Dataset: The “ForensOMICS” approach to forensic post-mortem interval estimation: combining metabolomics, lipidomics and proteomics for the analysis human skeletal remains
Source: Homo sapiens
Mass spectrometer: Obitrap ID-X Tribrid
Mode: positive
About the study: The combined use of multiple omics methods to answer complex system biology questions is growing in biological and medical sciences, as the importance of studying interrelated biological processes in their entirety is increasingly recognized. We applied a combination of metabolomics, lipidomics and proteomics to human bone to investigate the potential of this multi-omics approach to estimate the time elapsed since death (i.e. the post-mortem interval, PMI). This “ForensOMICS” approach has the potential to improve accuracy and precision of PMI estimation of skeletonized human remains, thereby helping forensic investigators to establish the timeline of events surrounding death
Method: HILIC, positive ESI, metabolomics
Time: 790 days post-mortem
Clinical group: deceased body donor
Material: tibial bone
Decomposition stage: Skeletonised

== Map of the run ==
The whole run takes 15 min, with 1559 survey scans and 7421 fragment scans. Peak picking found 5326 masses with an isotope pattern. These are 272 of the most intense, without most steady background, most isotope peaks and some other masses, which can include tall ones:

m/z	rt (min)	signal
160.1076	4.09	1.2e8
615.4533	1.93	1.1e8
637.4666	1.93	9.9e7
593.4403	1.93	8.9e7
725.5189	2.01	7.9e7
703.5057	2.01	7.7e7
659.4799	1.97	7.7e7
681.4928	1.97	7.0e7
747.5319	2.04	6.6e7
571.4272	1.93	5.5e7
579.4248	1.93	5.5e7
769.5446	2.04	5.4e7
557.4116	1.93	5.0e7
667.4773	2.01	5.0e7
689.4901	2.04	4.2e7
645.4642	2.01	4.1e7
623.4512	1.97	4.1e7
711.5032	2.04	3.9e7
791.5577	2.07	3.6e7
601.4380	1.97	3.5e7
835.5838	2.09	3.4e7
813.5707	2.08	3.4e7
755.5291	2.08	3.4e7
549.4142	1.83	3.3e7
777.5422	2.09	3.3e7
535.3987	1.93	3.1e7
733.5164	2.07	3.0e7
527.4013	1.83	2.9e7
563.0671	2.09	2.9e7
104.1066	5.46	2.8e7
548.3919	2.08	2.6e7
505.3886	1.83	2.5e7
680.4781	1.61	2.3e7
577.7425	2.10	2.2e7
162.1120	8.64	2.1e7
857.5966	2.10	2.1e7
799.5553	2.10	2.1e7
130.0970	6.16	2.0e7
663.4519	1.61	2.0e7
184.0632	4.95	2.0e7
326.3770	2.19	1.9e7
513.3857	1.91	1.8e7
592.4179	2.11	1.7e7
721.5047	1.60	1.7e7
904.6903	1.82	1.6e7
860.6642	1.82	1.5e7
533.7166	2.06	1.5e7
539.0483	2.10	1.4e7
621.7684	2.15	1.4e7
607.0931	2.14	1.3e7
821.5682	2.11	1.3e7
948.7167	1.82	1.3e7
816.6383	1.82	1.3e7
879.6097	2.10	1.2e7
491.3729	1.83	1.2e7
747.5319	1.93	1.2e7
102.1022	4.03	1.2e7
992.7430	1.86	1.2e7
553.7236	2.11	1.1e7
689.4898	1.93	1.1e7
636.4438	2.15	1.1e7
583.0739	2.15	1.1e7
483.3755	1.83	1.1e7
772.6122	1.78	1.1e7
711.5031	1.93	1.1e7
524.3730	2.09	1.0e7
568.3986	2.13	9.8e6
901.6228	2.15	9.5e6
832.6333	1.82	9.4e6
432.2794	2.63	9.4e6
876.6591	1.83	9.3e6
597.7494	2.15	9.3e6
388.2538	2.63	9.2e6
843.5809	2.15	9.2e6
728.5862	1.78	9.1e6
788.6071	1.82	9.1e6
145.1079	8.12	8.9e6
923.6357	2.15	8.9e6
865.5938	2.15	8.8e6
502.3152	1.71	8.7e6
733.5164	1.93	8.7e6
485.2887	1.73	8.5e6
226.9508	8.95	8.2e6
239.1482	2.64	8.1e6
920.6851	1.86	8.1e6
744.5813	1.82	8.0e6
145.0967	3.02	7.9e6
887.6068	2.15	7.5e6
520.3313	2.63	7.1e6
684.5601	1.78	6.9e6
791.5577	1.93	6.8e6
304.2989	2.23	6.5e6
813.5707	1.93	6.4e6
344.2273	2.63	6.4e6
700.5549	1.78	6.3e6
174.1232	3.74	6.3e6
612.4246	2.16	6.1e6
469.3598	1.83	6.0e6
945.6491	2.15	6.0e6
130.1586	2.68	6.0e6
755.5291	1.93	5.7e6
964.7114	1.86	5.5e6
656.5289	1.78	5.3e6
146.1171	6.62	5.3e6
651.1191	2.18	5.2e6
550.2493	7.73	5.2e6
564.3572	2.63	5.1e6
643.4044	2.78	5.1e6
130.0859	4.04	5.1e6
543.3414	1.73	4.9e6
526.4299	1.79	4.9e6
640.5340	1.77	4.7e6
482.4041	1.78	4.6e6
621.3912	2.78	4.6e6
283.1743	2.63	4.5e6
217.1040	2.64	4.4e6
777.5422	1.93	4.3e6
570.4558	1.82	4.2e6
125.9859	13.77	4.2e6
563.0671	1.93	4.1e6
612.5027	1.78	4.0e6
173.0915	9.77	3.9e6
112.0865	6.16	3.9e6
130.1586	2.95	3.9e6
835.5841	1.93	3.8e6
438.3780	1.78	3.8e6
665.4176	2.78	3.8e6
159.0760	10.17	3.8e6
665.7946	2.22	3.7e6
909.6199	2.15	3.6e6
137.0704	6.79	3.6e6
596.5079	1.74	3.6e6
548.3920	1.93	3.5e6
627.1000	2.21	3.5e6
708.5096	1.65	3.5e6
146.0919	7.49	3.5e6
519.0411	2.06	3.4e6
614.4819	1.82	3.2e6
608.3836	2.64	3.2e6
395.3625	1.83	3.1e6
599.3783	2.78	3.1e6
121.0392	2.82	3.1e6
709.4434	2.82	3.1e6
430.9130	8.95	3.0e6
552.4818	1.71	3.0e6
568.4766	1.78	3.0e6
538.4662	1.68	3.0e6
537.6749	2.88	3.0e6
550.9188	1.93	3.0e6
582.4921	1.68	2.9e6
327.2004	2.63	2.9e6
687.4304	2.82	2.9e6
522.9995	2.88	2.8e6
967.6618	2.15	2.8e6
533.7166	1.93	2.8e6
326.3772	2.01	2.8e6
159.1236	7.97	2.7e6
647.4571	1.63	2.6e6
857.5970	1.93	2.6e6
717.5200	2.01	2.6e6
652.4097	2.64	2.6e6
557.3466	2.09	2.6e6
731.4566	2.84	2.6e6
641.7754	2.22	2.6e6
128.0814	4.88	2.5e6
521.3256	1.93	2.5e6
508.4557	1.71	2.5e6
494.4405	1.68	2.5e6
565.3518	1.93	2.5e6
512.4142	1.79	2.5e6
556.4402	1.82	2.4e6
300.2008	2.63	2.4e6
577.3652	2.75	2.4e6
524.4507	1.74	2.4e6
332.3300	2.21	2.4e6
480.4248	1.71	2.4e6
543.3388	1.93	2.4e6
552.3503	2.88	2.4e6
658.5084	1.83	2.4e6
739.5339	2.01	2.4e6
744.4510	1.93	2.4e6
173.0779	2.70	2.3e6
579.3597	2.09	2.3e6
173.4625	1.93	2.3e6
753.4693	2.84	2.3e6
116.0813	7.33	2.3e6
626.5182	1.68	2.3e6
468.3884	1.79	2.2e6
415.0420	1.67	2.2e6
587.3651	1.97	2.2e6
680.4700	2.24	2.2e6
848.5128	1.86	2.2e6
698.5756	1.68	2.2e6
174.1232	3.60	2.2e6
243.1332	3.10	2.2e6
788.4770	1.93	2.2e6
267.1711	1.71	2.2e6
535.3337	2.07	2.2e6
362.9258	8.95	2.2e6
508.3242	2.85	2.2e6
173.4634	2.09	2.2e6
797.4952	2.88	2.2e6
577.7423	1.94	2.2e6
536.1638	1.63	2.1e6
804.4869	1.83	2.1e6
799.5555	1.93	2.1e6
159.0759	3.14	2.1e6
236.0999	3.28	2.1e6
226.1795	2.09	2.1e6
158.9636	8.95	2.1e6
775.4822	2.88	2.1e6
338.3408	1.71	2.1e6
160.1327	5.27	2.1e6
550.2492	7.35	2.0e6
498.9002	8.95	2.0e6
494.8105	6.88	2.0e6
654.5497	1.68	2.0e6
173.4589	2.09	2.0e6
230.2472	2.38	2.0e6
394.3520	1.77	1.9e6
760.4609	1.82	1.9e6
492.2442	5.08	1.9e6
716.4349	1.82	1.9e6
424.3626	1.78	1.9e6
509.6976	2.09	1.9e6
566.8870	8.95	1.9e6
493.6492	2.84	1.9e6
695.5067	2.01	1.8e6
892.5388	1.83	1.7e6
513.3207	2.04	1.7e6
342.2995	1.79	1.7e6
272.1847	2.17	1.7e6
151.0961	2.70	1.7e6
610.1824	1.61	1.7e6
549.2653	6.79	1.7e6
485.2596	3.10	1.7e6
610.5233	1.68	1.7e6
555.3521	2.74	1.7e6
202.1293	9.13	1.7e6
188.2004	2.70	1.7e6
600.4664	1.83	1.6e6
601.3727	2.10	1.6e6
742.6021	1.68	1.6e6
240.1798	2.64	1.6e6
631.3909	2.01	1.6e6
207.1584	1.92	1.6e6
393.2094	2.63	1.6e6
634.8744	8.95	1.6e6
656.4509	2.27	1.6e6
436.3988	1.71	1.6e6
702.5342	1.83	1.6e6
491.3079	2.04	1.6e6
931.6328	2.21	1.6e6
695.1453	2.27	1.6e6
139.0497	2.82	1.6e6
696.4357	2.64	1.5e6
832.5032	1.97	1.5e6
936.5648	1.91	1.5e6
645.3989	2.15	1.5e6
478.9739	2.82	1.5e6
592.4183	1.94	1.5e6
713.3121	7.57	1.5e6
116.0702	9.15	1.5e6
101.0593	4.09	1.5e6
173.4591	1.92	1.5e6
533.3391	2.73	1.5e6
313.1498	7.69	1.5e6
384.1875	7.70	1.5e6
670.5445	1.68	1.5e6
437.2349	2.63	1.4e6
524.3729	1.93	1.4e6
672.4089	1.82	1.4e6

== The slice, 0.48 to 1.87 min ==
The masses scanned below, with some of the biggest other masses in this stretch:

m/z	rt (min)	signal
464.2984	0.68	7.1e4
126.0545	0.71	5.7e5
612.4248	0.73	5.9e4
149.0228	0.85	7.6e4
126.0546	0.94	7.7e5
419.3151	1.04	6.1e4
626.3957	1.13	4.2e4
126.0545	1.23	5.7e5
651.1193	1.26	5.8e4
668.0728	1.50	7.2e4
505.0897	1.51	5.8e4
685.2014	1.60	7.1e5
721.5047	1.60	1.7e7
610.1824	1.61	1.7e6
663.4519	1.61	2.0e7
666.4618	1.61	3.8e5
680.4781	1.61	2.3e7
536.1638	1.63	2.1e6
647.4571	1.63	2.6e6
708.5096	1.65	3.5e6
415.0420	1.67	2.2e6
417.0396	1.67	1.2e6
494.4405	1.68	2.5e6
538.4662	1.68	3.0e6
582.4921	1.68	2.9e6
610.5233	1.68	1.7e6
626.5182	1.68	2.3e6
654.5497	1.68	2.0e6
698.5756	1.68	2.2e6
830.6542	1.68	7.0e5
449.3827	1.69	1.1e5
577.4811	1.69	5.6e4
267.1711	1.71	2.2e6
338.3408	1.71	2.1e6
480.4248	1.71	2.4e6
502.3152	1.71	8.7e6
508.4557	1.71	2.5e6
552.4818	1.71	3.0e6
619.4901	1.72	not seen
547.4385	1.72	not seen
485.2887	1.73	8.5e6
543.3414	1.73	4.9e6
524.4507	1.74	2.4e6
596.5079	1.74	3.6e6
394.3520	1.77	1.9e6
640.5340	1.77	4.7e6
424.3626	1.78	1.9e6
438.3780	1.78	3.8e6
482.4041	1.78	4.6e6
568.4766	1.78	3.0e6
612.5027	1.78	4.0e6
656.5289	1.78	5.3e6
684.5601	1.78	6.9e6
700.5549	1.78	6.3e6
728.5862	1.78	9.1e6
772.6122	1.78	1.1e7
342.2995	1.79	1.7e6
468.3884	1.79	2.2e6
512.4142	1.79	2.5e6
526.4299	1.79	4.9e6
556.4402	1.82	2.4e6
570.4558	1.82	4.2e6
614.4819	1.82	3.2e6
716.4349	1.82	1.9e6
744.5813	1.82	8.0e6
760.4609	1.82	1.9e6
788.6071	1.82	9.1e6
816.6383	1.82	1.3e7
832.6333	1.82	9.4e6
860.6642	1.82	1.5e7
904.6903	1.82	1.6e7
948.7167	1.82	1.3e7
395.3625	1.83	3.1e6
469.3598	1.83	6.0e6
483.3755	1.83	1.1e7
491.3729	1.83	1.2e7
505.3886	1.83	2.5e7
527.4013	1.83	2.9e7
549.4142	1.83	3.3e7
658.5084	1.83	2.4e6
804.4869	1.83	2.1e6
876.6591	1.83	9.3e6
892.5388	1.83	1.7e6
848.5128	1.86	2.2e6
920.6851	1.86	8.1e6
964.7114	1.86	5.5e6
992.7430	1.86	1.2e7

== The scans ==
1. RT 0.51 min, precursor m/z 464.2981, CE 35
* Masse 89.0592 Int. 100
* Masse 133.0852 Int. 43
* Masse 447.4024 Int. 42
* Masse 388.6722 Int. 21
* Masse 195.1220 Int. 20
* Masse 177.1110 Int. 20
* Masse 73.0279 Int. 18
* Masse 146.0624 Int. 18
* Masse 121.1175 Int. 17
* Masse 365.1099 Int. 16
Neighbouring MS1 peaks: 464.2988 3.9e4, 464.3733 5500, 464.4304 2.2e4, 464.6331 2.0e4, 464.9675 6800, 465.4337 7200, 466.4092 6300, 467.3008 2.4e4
Best ion formula, uncertain: C26H42NO6+. This scan alone may not settle the call. (p = 0.86) The spectrum may be mixed.
Peak formulas, by exact mass: 195.1220 = C8H19O5+ | 73.0279 = C3H5O2+

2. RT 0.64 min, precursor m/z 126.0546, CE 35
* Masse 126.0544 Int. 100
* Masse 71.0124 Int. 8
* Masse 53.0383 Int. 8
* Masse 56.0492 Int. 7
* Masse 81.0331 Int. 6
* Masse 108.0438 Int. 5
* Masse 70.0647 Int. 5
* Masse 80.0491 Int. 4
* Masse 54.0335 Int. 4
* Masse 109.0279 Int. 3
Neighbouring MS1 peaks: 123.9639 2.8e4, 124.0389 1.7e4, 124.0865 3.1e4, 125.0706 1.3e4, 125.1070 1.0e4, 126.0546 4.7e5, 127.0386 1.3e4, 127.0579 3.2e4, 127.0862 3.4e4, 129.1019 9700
Composition C6H8NO2+; not identified further. (p = 1.00).
Peak formulas, by exact mass: 126.0544 = C6H8NO2+ precursor | 109.0279 = C6H5O2+ loss of NH3 | 108.0438 = C6H6NO+ loss of H2O | 81.0331 = C5H5O+ loss of CH3NO | 80.0491 = C5H6N+ loss of CH2O2 | 71.0124 = C3H3O2+ loss of C3H5N | 70.0647 = C4H8N+ loss of C2O2 | 56.0492 = C3H6N+ loss of C3H2O2 | 54.0335 = C3H4N+ loss of C3H4O2 | 53.0383 = C4H5+ loss of C2H3NO2

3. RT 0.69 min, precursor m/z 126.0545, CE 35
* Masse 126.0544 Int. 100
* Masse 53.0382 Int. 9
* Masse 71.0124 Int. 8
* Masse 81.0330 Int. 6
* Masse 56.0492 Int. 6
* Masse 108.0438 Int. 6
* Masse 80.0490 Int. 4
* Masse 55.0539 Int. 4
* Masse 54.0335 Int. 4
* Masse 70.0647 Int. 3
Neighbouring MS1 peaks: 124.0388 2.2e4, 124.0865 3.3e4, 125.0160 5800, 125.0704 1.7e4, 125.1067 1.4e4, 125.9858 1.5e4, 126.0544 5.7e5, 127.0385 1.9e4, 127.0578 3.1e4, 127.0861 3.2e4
Composition C6H8NO2+; not identified further. (p = 1.00).
Peak formulas, by exact mass: 126.0544 = C6H8NO2+ precursor | 108.0438 = C6H6NO+ loss of H2O | 81.0330 = C5H5O+ loss of CH3NO | 80.0490 = C5H6N+ loss of CH2O2 | 71.0124 = C3H3O2+ loss of C3H5N | 70.0647 = C4H8N+ loss of C2O2 | 56.0492 = C3H6N+ loss of C3H2O2 | 55.0539 = C4H7+ loss of C2HNO2 | 54.0335 = C3H4N+ loss of C3H4O2 | 53.0382 = C4H5+ loss of C2H3NO2

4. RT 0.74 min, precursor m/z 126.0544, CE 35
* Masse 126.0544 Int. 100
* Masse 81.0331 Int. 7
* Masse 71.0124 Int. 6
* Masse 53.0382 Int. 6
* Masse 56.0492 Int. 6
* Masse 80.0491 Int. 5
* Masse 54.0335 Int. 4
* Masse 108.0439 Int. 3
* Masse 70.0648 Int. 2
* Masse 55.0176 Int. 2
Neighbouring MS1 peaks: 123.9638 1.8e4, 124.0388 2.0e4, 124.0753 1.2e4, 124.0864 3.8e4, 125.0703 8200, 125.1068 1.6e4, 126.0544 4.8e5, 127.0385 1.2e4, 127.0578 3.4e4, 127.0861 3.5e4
Composition C6H8NO2+; not identified further. (p = 1.00).
Peak formulas, by exact mass: 126.0544 = C6H8NO2+ precursor | 108.0439 = C6H6NO+ loss of H2O | 81.0331 = C5H5O+ loss of CH3NO | 80.0491 = C5H6N+ loss of CH2O2 | 71.0124 = C3H3O2+ loss of C3H5N | 70.0648 = C4H8N+ loss of C2O2 | 56.0492 = C3H6N+ loss of C3H2O2 | 55.0176 = C3H3O+ loss of C3H5NO | 54.0335 = C3H4N+ loss of C3H4O2 | 53.0382 = C4H5+ loss of C2H3NO2

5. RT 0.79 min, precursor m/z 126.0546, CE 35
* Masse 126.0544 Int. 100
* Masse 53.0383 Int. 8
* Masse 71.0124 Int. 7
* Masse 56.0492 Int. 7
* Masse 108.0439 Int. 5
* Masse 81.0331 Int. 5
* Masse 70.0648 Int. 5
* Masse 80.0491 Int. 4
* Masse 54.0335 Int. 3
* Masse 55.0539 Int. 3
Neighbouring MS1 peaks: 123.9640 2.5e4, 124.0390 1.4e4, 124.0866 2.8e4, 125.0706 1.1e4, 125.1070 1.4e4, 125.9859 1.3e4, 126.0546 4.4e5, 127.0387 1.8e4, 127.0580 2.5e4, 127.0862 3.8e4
Composition C6H8NO2+; not identified further. (p = 1.00).
Peak formulas, by exact mass: 126.0544 = C6H8NO2+ precursor | 108.0439 = C6H6NO+ loss of H2O | 81.0331 = C5H5O+ loss of CH3NO | 80.0491 = C5H6N+ loss of CH2O2 | 71.0124 = C3H3O2+ loss of C3H5N | 70.0648 = C4H8N+ loss of C2O2 | 56.0492 = C3H6N+ loss of C3H2O2 | 55.0539 = C4H7+ loss of C2HNO2 | 54.0335 = C3H4N+ loss of C3H4O2 | 53.0383 = C4H5+ loss of C2H3NO2

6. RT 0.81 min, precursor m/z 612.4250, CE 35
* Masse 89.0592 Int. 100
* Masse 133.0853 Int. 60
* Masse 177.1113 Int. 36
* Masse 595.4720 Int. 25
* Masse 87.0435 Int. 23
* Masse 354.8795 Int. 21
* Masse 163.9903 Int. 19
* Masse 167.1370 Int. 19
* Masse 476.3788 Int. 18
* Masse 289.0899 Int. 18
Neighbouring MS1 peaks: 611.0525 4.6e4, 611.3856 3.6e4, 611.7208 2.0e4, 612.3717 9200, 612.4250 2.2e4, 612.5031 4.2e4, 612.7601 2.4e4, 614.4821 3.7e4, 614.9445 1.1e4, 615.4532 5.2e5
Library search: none. No confident formula. The spectrum may be mixed.

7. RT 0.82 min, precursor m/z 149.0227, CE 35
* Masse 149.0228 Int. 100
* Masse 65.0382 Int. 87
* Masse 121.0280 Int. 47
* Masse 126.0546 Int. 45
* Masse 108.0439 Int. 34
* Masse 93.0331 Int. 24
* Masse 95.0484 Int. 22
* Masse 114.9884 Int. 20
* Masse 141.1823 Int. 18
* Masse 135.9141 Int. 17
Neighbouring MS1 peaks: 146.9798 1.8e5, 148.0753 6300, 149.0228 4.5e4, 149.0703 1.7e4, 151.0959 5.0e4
Composition C8H5O3+; not identified further. May be an in-source fragment. (p = 0.99).
Peak formulas, by exact mass: 149.0228 = C8H5O3+ precursor | 121.0280 = C7H5O2+ loss of CO | 93.0331 = C6H5O+ loss of C2O2 | 65.0382 = C5H5+ loss of C3O3

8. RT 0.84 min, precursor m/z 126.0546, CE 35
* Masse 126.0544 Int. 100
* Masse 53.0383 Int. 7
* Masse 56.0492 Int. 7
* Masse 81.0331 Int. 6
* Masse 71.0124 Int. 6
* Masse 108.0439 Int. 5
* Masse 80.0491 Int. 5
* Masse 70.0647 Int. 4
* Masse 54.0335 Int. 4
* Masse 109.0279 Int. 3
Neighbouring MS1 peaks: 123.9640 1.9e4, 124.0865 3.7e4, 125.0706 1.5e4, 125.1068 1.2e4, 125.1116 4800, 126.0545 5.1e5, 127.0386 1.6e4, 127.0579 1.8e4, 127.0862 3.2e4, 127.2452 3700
Composition C6H8NO2+; not identified further. (p = 1.00).
Peak formulas, by exact mass: 126.0544 = C6H8NO2+ precursor | 109.0279 = C6H5O2+ loss of NH3 | 108.0439 = C6H6NO+ loss of H2O | 81.0331 = C5H5O+ loss of CH3NO | 80.0491 = C5H6N+ loss of CH2O2 | 71.0124 = C3H3O2+ loss of C3H5N | 70.0647 = C4H8N+ loss of C2O2 | 56.0492 = C3H6N+ loss of C3H2O2 | 54.0335 = C3H4N+ loss of C3H4O2 | 53.0383 = C4H5+ loss of C2H3NO2

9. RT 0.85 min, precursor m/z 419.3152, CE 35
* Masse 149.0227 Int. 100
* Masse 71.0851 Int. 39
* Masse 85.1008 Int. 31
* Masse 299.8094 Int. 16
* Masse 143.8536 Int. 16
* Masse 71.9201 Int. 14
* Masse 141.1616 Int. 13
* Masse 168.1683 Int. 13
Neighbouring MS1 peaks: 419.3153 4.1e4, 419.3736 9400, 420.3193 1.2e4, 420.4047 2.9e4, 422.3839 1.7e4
C26H43O4+; most likely C26H42O4 as [M+H]+. No structure assigned. (p = 0.95). Likely class: Benzene and substituted derivatives.
Peak formulas, by exact mass: 149.0227 = C8H5O3+ | 85.1008 = C6H13+ | 71.0851 = C5H11+
Possible structures for C26H42O4 [M+H]+ (probability): Diisononyl phthalate, CC(C)CCCCCCOC(=O)c1ccccc1C(=O)OCCCCCCC(C)C: 0.17 | Bis(3,5,5-trimethylhexyl) phthalate, CC(CCOC(=O)c1ccccc1C(=O)OCCC(C)CC(C)(C)C)CC(C)(C)C: 0.07 | Dinonyl phthalate, CCCCCCCCCOC(=O)c1ccccc1C(=O)OCCCCCCCCC: 0.04 | Maxacalcitol, C=C1C(=CC=C2CCCC3(C)C2CCC3C(C)OCCC(C)(C)O)CC(O)CC1O: 0.03 | other: 0.69

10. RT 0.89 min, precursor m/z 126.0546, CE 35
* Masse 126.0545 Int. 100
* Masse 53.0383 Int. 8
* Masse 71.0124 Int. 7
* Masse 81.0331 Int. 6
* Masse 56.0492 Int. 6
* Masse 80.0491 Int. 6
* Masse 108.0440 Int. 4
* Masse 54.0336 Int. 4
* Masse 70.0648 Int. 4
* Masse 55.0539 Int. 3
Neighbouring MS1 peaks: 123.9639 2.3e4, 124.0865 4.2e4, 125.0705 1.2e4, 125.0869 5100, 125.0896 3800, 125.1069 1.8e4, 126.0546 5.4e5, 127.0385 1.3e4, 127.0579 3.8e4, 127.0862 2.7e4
Composition C6H8NO2+; not identified further. (p = 1.00).
Peak formulas, by exact mass: 126.0545 = C6H8NO2+ precursor | 108.0440 = C6H6NO+ loss of H2O | 81.0331 = C5H5O+ loss of CH3NO | 80.0491 = C5H6N+ loss of CH2O2 | 71.0124 = C3H3O2+ loss of C3H5N | 70.0648 = C4H8N+ loss of C2O2 | 56.0492 = C3H6N+ loss of C3H2O2 | 55.0539 = C4H7+ loss of C2HNO2 | 54.0336 = C3H4N+ loss of C3H4O2 | 53.0383 = C4H5+ loss of C2H3NO2

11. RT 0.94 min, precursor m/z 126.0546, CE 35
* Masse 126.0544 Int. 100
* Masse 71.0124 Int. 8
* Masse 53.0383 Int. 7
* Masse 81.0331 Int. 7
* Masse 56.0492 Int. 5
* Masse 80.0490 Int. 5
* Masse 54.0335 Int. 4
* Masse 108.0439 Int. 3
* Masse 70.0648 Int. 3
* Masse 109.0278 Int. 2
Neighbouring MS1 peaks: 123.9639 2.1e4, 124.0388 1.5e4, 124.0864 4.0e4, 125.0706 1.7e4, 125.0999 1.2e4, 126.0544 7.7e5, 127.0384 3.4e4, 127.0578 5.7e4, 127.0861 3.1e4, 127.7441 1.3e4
Composition C6H8NO2+; not identified further. (p = 1.00).
Peak formulas, by exact mass: 126.0544 = C6H8NO2+ precursor | 109.0278 = C6H5O2+ loss of NH3 | 108.0439 = C6H6NO+ loss of H2O | 81.0331 = C5H5O+ loss of CH3NO | 80.0490 = C5H6N+ loss of CH2O2 | 71.0124 = C3H3O2+ loss of C3H5N | 70.0648 = C4H8N+ loss of C2O2 | 56.0492 = C3H6N+ loss of C3H2O2 | 54.0335 = C3H4N+ loss of C3H4O2 | 53.0383 = C4H5+ loss of C2H3NO2

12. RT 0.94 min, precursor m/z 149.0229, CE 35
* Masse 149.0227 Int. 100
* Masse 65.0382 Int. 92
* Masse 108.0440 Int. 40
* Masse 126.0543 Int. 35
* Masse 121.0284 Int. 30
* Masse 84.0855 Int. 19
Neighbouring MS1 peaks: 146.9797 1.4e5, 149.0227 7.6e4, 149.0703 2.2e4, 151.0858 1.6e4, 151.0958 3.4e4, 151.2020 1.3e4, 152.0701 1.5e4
Composition C8H5O3+; not identified further. (p = 0.99).
Peak formulas, by exact mass: 149.0227 = C8H5O3+ precursor | 121.0284 = C7H5O2+ loss of CO | 65.0382 = C5H5+ loss of C3O3

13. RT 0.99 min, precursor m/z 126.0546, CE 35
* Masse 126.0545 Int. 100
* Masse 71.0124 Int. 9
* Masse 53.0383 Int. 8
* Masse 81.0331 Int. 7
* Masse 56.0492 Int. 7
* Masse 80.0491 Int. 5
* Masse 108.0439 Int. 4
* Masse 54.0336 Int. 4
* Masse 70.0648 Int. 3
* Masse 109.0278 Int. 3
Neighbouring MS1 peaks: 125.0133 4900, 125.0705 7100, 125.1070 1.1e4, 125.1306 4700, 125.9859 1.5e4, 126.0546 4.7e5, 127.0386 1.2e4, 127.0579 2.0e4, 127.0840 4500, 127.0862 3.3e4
Composition C6H8NO2+; not identified further. (p = 1.00).
Peak formulas, by exact mass: 126.0545 = C6H8NO2+ precursor | 109.0278 = C6H5O2+ loss of NH3 | 108.0439 = C6H6NO+ loss of H2O | 81.0331 = C5H5O+ loss of CH3NO | 80.0491 = C5H6N+ loss of CH2O2 | 71.0124 = C3H3O2+ loss of C3H5N | 70.0648 = C4H8N+ loss of C2O2 | 56.0492 = C3H6N+ loss of C3H2O2 | 54.0336 = C3H4N+ loss of C3H4O2 | 53.0383 = C4H5+ loss of C2H3NO2

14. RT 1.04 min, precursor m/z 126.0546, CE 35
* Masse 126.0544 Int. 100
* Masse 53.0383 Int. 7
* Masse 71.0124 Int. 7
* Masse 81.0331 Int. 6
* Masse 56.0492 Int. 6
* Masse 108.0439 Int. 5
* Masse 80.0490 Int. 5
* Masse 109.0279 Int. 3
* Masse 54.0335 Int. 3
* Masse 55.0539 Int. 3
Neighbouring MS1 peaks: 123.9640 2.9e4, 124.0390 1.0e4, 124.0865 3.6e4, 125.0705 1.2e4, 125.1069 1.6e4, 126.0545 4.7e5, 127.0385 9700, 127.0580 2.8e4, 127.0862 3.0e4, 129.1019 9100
Composition C6H8NO2+; not identified further. (p = 1.00).
Peak formulas, by exact mass: 126.0544 = C6H8NO2+ precursor | 109.0279 = C6H5O2+ loss of NH3 | 108.0439 = C6H6NO+ loss of H2O | 81.0331 = C5H5O+ loss of CH3NO | 80.0490 = C5H6N+ loss of CH2O2 | 71.0124 = C3H3O2+ loss of C3H5N | 56.0492 = C3H6N+ loss of C3H2O2 | 55.0539 = C4H7+ loss of C2HNO2 | 54.0335 = C3H4N+ loss of C3H4O2 | 53.0383 = C4H5+ loss of C2H3NO2

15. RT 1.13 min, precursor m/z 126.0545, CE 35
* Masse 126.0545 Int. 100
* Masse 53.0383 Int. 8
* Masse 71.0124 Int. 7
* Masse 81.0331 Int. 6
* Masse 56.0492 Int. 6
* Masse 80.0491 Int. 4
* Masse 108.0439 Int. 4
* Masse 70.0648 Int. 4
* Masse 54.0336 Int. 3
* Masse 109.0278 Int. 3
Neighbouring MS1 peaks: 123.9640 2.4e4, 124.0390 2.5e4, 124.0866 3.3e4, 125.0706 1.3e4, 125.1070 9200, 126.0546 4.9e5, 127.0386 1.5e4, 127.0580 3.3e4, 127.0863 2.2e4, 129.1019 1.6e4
Composition C6H8NO2+; not identified further. (p = 1.00).
Peak formulas, by exact mass: 126.0545 = C6H8NO2+ precursor | 109.0278 = C6H5O2+ loss of NH3 | 108.0439 = C6H6NO+ loss of H2O | 81.0331 = C5H5O+ loss of CH3NO | 80.0491 = C5H6N+ loss of CH2O2 | 71.0124 = C3H3O2+ loss of C3H5N | 70.0648 = C4H8N+ loss of C2O2 | 56.0492 = C3H6N+ loss of C3H2O2 | 54.0336 = C3H4N+ loss of C3H4O2 | 53.0383 = C4H5+ loss of C2H3NO2

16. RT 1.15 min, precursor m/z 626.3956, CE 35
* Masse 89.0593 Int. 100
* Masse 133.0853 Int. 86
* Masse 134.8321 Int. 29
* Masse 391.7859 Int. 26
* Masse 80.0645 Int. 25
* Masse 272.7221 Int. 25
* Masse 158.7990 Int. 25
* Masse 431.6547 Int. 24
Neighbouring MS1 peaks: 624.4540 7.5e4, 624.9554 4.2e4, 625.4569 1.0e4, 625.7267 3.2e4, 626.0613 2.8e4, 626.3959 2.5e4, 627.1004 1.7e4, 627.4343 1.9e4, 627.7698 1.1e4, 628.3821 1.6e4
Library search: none. No confident formula. The spectrum may be mixed.

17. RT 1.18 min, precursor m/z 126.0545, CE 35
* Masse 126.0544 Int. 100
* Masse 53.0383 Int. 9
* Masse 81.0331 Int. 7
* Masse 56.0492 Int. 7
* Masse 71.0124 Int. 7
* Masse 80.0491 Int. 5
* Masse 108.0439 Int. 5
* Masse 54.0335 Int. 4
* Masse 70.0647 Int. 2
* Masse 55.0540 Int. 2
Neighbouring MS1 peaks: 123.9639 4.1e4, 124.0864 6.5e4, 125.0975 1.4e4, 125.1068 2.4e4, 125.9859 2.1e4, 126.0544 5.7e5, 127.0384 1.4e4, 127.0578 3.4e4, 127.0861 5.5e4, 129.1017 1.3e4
Composition C6H8NO2+; not identified further. (p = 1.00).
Peak formulas, by exact mass: 126.0544 = C6H8NO2+ precursor | 108.0439 = C6H6NO+ loss of H2O | 81.0331 = C5H5O+ loss of CH3NO | 80.0491 = C5H6N+ loss of CH2O2 | 71.0124 = C3H3O2+ loss of C3H5N | 70.0647 = C4H8N+ loss of C2O2 | 56.0492 = C3H6N+ loss of C3H2O2 | 55.0540 = C4H7+ loss of C2HNO2 | 54.0335 = C3H4N+ loss of C3H4O2 | 53.0383 = C4H5+ loss of C2H3NO2

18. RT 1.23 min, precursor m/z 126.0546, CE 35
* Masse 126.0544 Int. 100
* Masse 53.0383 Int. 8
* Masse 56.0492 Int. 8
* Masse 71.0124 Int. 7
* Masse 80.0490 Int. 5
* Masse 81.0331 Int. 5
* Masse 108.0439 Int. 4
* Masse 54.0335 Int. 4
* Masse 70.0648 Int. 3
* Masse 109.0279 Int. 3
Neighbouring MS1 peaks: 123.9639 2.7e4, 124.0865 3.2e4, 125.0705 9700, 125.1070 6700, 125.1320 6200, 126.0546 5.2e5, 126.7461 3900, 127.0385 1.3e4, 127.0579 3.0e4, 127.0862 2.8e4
Composition C6H8NO2+; not identified further. (p = 1.00).
Peak formulas, by exact mass: 126.0544 = C6H8NO2+ precursor | 109.0279 = C6H5O2+ loss of NH3 | 108.0439 = C6H6NO+ loss of H2O | 81.0331 = C5H5O+ loss of CH3NO | 80.0490 = C5H6N+ loss of CH2O2 | 71.0124 = C3H3O2+ loss of C3H5N | 70.0648 = C4H8N+ loss of C2O2 | 56.0492 = C3H6N+ loss of C3H2O2 | 54.0335 = C3H4N+ loss of C3H4O2 | 53.0383 = C4H5+ loss of C2H3NO2

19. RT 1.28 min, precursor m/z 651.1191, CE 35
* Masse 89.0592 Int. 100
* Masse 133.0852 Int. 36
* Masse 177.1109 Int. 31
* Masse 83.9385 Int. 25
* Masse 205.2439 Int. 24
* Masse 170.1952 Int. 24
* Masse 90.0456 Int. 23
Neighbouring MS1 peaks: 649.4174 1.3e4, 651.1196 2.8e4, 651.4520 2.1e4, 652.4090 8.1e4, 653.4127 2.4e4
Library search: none. No confident formula.

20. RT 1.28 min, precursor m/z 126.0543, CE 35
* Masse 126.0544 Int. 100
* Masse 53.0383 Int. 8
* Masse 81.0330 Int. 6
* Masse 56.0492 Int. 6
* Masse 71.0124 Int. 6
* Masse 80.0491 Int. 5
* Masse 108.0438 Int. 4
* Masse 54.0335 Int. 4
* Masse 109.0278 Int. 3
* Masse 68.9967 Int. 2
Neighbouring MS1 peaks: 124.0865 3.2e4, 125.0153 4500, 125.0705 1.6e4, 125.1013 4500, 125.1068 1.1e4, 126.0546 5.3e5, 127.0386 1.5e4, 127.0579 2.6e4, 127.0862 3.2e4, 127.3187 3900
Composition C6H8NO2+; not identified further. (p = 1.00).
Peak formulas, by exact mass: 126.0544 = C6H8NO2+ precursor | 109.0278 = C6H5O2+ loss of NH3 | 108.0438 = C6H6NO+ loss of H2O | 81.0330 = C5H5O+ loss of CH3NO | 80.0491 = C5H6N+ loss of CH2O2 | 71.0124 = C3H3O2+ loss of C3H5N | 68.9967 = C3HO2+ loss of C3H7N | 56.0492 = C3H6N+ loss of C3H2O2 | 54.0335 = C3H4N+ loss of C3H4O2 | 53.0383 = C4H5+ loss of C2H3NO2

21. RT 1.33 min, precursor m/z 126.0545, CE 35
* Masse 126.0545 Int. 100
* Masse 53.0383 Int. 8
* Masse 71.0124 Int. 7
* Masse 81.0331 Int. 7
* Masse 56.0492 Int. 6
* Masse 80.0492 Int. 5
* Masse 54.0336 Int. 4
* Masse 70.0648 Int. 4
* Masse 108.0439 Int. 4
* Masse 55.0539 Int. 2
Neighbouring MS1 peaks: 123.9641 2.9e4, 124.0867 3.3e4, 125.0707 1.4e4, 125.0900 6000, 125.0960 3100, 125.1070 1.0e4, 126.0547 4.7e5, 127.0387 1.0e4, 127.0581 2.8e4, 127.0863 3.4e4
Composition C6H8NO2+; not identified further. (p = 1.00).
Peak formulas, by exact mass: 126.0545 = C6H8NO2+ precursor | 108.0439 = C6H6NO+ loss of H2O | 81.0331 = C5H5O+ loss of CH3NO | 80.0492 = C5H6N+ loss of CH2O2 | 71.0124 = C3H3O2+ loss of C3H5N | 70.0648 = C4H8N+ loss of C2O2 | 56.0492 = C3H6N+ loss of C3H2O2 | 55.0539 = C4H7+ loss of C2HNO2 | 54.0336 = C3H4N+ loss of C3H4O2 | 53.0383 = C4H5+ loss of C2H3NO2

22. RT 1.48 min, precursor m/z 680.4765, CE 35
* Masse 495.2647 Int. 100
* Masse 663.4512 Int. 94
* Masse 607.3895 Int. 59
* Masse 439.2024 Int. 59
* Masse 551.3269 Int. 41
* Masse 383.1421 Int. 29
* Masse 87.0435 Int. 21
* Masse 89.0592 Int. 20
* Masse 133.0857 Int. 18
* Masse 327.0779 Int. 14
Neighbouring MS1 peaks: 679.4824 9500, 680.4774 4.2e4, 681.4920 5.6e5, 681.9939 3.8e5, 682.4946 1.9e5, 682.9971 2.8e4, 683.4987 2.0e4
[M+NH4]+ of C42H63O4P; best candidate, uncertain: Tris(2,4-di-tert-butylphenyl)phosphate, CC(C)(C)c1ccc(OP(=O)(Oc2ccc(C(C)(C)C)cc2C(C)(C)C)Oc2ccc(C(C)(C)C)cc2C(C)(C)C)c(C(C)(C)C)c1. (p = 0.51).
Peak formulas, by exact mass: 663.4512 = C42H64O4P+ loss of NH3 | 607.3895 = C38H56O4P+ loss of C4H11N | 551.3269 = C34H48O4P+ | 495.2647 = C30H40O4P+ | 439.2024 = C26H32O4P+
Possible structures for C42H63O4P [M+NH4]+ (probability): Tris(2,4-di-tert-butylphenyl)phosphate, CC(C)(C)c1ccc(OP(=O)(Oc2ccc(C(C)(C)C)cc2C(C)(C)C)Oc2ccc(C(C)(C)C)cc2C(C)(C)C)c(C(C)(C)C)c1: 0.51 | other: 0.49

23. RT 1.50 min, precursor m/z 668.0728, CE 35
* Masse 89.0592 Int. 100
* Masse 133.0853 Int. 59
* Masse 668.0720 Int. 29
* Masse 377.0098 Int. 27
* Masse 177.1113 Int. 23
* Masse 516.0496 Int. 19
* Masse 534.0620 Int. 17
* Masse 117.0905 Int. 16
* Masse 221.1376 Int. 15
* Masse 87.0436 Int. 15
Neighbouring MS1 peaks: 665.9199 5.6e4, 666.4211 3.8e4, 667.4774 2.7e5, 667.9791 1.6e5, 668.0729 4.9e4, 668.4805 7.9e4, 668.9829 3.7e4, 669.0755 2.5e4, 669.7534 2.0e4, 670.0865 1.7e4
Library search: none. No confident formula. The spectrum may be mixed.

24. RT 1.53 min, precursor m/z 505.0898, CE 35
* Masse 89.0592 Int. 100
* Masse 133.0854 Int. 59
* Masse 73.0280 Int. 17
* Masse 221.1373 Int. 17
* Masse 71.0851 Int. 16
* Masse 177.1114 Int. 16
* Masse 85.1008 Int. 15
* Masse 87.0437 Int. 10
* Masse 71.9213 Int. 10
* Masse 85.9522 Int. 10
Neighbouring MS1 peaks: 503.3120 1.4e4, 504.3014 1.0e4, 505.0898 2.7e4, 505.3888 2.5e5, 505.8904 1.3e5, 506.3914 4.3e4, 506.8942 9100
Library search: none. Formula candidates: C16H22N2NaO15+ 0.20; C22H21N2O10S+ 0.15. The spectrum may be mixed.

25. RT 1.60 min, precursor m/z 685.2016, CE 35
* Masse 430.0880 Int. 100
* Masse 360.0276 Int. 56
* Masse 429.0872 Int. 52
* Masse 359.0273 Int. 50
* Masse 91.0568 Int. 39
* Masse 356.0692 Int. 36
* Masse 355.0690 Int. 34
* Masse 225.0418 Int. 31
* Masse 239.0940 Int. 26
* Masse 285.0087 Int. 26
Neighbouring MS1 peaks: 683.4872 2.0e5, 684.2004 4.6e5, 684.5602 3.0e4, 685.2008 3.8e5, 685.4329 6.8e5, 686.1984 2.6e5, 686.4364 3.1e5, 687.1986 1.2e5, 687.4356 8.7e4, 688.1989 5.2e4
Likely siloxane background ion. (p = 0.95) The spectrum may be mixed.

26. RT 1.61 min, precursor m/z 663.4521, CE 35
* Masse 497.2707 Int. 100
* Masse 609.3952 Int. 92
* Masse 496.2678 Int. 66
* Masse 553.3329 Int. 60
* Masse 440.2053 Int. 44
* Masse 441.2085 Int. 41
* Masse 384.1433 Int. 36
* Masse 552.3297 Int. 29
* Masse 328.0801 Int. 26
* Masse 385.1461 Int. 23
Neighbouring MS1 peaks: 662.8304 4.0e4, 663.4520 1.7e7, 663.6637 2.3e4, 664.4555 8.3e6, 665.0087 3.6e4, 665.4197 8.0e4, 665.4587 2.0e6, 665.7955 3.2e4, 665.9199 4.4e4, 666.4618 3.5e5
Appears at about the same time as scan 22, and the two masses fit one molecule, C42H63O4P, as [M+NH4]+ there and [M+H]+ here. The ion is then C42H64O4P+.

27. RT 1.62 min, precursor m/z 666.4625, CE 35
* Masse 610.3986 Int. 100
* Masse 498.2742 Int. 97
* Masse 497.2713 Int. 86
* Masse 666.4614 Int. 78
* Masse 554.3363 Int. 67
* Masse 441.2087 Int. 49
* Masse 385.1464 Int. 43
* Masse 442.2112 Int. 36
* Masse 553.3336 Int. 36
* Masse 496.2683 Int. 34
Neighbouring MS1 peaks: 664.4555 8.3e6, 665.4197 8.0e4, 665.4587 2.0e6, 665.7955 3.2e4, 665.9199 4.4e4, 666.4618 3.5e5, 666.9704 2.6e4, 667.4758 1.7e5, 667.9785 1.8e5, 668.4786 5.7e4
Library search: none. No confident formula. Precursor loses C4H8 to 610.3986.

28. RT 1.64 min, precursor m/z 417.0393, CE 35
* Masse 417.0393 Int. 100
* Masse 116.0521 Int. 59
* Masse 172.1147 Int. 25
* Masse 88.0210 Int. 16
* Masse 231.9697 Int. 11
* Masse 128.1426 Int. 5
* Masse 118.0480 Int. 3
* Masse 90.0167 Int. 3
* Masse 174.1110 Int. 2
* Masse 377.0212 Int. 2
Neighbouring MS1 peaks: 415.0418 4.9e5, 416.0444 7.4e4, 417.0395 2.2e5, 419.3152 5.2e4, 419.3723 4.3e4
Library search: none. Formula candidates: C13H18N2NaO8S2+ 0.09.

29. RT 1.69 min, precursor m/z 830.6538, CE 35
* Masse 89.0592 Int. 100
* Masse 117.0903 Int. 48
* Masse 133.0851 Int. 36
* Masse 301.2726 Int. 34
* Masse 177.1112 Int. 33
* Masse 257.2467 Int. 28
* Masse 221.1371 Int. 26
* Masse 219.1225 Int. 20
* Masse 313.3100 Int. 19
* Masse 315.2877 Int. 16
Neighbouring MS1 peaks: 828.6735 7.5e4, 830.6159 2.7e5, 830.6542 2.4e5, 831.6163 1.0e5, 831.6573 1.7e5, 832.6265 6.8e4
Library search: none. No confident formula. The spectrum may be mixed.

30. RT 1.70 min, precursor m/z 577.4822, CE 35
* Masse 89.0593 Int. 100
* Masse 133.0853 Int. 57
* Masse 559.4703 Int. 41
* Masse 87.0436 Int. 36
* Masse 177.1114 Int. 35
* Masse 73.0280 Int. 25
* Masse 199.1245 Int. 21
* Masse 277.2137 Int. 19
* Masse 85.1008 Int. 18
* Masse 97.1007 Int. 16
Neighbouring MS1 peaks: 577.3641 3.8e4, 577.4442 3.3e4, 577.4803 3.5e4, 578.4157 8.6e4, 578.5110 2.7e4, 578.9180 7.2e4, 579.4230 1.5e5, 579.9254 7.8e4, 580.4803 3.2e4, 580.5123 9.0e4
Best ion formula, uncertain: C36H65O5+. This scan alone may not settle the call. (p = 0.81) The spectrum may be mixed.
Peak formulas, by exact mass: 559.4703 = C36H63O4+ loss of H2O | 97.1007 = C7H13+ | 87.0436 = C4H7O2+ | 85.1008 = C6H13+ | 73.0280 = C3H5O2+

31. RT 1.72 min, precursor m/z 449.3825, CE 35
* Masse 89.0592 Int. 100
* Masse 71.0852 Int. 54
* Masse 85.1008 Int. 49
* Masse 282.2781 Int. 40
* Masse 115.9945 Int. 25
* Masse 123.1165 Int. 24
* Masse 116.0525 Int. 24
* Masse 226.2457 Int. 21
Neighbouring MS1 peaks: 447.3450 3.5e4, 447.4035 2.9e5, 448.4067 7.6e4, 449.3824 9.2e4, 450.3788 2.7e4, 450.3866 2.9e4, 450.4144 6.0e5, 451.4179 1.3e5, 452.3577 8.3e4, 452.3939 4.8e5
Best ion formula, uncertain: C25H53O6+. (p = 0.69).
Peak formulas, by exact mass: 123.1165 = C9H15+ | 85.1008 = C6H13+ | 71.0852 = C5H11+
Possible structures for C25H52O6 [M+H]+ (probability): CCCCCCCCCCCCCCCOCCOCCOCCOCCOCCO: 0.35 | CC(C)CCCC(C)CCCC(C)CCOCCOCCOCCOCCOCCO: 0.03 | other: 0.62

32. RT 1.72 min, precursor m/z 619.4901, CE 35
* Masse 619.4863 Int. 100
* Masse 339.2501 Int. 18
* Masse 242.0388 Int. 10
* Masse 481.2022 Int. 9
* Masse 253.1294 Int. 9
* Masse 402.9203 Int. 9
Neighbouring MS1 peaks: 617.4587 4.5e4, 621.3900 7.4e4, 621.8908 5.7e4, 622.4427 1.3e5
Best ion formula, uncertain: C36H68NaO6+. This scan alone may not settle the call.

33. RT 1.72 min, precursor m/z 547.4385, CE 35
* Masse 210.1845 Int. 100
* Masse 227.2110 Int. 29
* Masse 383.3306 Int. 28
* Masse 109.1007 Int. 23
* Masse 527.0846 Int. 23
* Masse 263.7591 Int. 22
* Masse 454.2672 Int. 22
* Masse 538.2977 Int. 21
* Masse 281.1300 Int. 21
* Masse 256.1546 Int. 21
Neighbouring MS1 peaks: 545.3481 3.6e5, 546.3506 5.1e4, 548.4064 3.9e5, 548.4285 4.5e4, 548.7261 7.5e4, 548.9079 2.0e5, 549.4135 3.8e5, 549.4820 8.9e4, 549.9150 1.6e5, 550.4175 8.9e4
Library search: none. No confident formula.

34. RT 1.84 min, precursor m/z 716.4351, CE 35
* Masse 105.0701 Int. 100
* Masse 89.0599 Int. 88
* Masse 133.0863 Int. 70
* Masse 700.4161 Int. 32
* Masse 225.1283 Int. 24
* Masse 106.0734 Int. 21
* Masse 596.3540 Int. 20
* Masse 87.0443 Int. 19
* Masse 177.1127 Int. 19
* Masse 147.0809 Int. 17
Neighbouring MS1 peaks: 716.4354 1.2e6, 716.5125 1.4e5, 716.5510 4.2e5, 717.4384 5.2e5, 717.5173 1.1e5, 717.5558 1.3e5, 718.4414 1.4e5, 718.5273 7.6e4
Best ion formula, uncertain: C40H62NO10+. (p = 0.57).
Peak formulas, by exact mass: 700.4161 = C40H60O10+• | 596.3540 = C35H50NO7+ | 105.0701 = C8H9+ | 87.0443 = C4H7O2+

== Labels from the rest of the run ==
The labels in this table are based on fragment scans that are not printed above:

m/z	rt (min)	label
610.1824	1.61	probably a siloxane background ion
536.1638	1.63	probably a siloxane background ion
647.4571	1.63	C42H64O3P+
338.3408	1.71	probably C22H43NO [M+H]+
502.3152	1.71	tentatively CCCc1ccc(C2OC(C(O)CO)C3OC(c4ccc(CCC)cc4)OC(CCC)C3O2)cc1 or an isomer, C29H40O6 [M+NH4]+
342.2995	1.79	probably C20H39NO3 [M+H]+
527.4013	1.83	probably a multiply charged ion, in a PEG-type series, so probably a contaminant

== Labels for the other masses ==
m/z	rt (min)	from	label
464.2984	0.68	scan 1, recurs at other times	tentatively C26H42NO6+ (the spectrum may be mixed) (perhaps background, or a peak's tail)
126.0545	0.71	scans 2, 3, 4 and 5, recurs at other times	C6H8NO2+ (perhaps background, or a peak's tail)
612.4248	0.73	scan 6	unlabelled
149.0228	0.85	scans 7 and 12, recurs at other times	C8H5O3+ (perhaps background, or a peak's tail)
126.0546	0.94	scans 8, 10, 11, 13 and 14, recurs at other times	C6H8NO2+ (perhaps background, or a peak's tail)
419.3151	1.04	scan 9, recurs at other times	probably C26H42O4 [M+H]+ (perhaps background, or a peak's tail)
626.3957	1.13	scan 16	unlabelled
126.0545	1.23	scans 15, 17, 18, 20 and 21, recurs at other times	C6H8NO2+ (perhaps background, or a peak's tail)
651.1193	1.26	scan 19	unlabelled
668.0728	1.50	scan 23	unlabelled
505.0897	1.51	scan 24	unlabelled
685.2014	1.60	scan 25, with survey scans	probably an isotope peak of 684.2008
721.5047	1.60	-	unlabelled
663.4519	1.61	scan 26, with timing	probably [M+H]+ of the molecule that gives 680.4781 (tentatively Tris(2,4-di-tert-butylphenyl)phosphate), usually a lab contaminant
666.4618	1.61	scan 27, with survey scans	probably an isotope peak of 663.4519
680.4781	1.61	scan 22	tentatively Tris(2,4-di-tert-butylphenyl)phosphate, C42H63O4P [M+NH4]+, usually a lab contaminant
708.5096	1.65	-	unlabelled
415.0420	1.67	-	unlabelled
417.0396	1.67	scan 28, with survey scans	probably an isotope peak of 415.0420
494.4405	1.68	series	probably a PEG-type polymer or detergent, in a series with steps of C2H4O
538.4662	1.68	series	probably a PEG-type polymer or detergent, in a series with steps of C2H4O
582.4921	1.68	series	probably a PEG-type polymer or detergent, in a series with steps of C2H4O
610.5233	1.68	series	probably a PEG-type polymer or detergent, in a series with steps of C2H4O
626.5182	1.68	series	probably a PEG-type polymer or detergent, in a series with steps of C2H4O
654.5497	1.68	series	probably a PEG-type polymer or detergent, in a series with steps of C2H4O
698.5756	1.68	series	probably a PEG-type polymer or detergent, in a series with steps of C2H4O
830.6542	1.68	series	probably a PEG-type polymer or detergent, in a series with steps of C2H4O
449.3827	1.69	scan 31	tentatively C25H53O6+
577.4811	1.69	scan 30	tentatively C36H65O5+ (the spectrum may be mixed)
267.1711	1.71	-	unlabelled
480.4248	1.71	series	probably a PEG-type polymer or detergent, in a series with steps of C2H4O
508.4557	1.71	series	probably a PEG-type polymer or detergent, in a series with steps of C2H4O
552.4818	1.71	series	probably a PEG-type polymer or detergent, in a series with steps of C2H4O
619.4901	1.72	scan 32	tentatively C36H68NaO6+ (not in the survey scan, so doubtful)
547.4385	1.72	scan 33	unlabelled
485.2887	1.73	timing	probably [M+H]+ of the molecule that gives 502.3152 (C29H40O6)
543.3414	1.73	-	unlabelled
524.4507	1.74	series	probably a PEG-type polymer or detergent, in a series with steps of C2H4O
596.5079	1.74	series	probably a PEG-type polymer or detergent, in a series with steps of C2H4O
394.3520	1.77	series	probably a PEG-type polymer or detergent, in a series with steps of C2H4O
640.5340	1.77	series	probably a PEG-type polymer or detergent, in a series with steps of C2H4O
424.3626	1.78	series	probably a PEG-type polymer or detergent, in a series with steps of C2H4O
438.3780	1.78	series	probably a PEG-type polymer or detergent, in a series with steps of C2H4O
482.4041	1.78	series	probably a PEG-type polymer or detergent, in a series with steps of C2H4O
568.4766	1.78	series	probably a PEG-type polymer or detergent, in a series with steps of C2H4O
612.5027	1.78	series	probably a PEG-type polymer or detergent, in a series with steps of C2H4O
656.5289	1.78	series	probably a PEG-type polymer or detergent, in a series with steps of C2H4O
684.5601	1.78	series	probably a PEG-type polymer or detergent, in a series with steps of C2H4O
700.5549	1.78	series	probably a PEG-type polymer or detergent, in a series with steps of C2H4O
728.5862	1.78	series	probably a PEG-type polymer or detergent, in a series with steps of C2H4O
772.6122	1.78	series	probably a PEG-type polymer or detergent, in a series with steps of C2H4O
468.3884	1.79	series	probably a PEG-type polymer or detergent, in a series with steps of C2H4O
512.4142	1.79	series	probably a PEG-type polymer or detergent, in a series with steps of C2H4O
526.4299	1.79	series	probably a PEG-type polymer or detergent, in a series with steps of C2H4O
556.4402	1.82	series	probably a PEG-type polymer or detergent, in a series with steps of C2H4O
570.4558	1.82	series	probably a PEG-type polymer or detergent, in a series with steps of C2H4O
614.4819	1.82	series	probably a PEG-type polymer or detergent, in a series with steps of C2H4O
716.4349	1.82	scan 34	tentatively C40H62NO10+, in a PEG-type series, so probably a contaminant
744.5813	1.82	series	probably a PEG-type polymer or detergent, in a series with steps of C2H4O
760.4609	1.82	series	probably a PEG-type polymer or detergent, in a series with steps of C2H4O
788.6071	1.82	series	probably a PEG-type polymer or detergent, in a series with steps of C2H4O
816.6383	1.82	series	probably a PEG-type polymer or detergent, in a series with steps of C2H4O
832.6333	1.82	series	probably a PEG-type polymer or detergent, in a series with steps of C2H4O
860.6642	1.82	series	probably a PEG-type polymer or detergent, in a series with steps of C2H4O
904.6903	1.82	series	probably a PEG-type polymer or detergent, in a series with steps of C2H4O
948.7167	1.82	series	probably a PEG-type polymer or detergent, in a series with steps of C2H4O
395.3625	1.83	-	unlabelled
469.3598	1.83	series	probably a PEG-type polymer or detergent, in a series with steps of C2H4O
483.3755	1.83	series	probably a PEG-type polymer or detergent, in a series with steps of C2H4O
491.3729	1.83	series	probably a PEG-type polymer or detergent, in a series with steps of C2H4O
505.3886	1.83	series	probably a PEG-type polymer or detergent, in a series with steps of C2H4O
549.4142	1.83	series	probably a PEG-type polymer or detergent, in a series with steps of C2H4O
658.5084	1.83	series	probably a PEG-type polymer or detergent, in a series with steps of C2H4O
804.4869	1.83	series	probably a PEG-type polymer or detergent, in a series with steps of C2H4O
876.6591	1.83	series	probably a PEG-type polymer or detergent, in a series with steps of C2H4O
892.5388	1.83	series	probably a PEG-type polymer or detergent, in a series with steps of C2H4O
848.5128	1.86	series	probably a PEG-type polymer or detergent, in a series with steps of C2H4O
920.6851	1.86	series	probably a PEG-type polymer or detergent, in a series with steps of C2H4O
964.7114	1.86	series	probably a PEG-type polymer or detergent, in a series with steps of C2H4O
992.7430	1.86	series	probably a PEG-type polymer or detergent, in a series with steps of C2H4O

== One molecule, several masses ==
- At 1.61 min, 2 masses probably come from one molecule, tentatively Tris(2,4-di-tert-butylphenyl)phosphate (C42H63O4P), usually a lab contaminant: 680.4781 [M+NH4]+ and 663.4519 [M+H]+.
- At 1.71 min, 2 masses probably come from one molecule, tentatively CCCc1ccc(C2OC(C(O)CO)C3OC(c4ccc(CCC)cc4)OC(CCC)C3O2)cc1 or an isomer (C29H40O6): 502.3152 [M+NH4]+ and 485.2887 [M+H]+.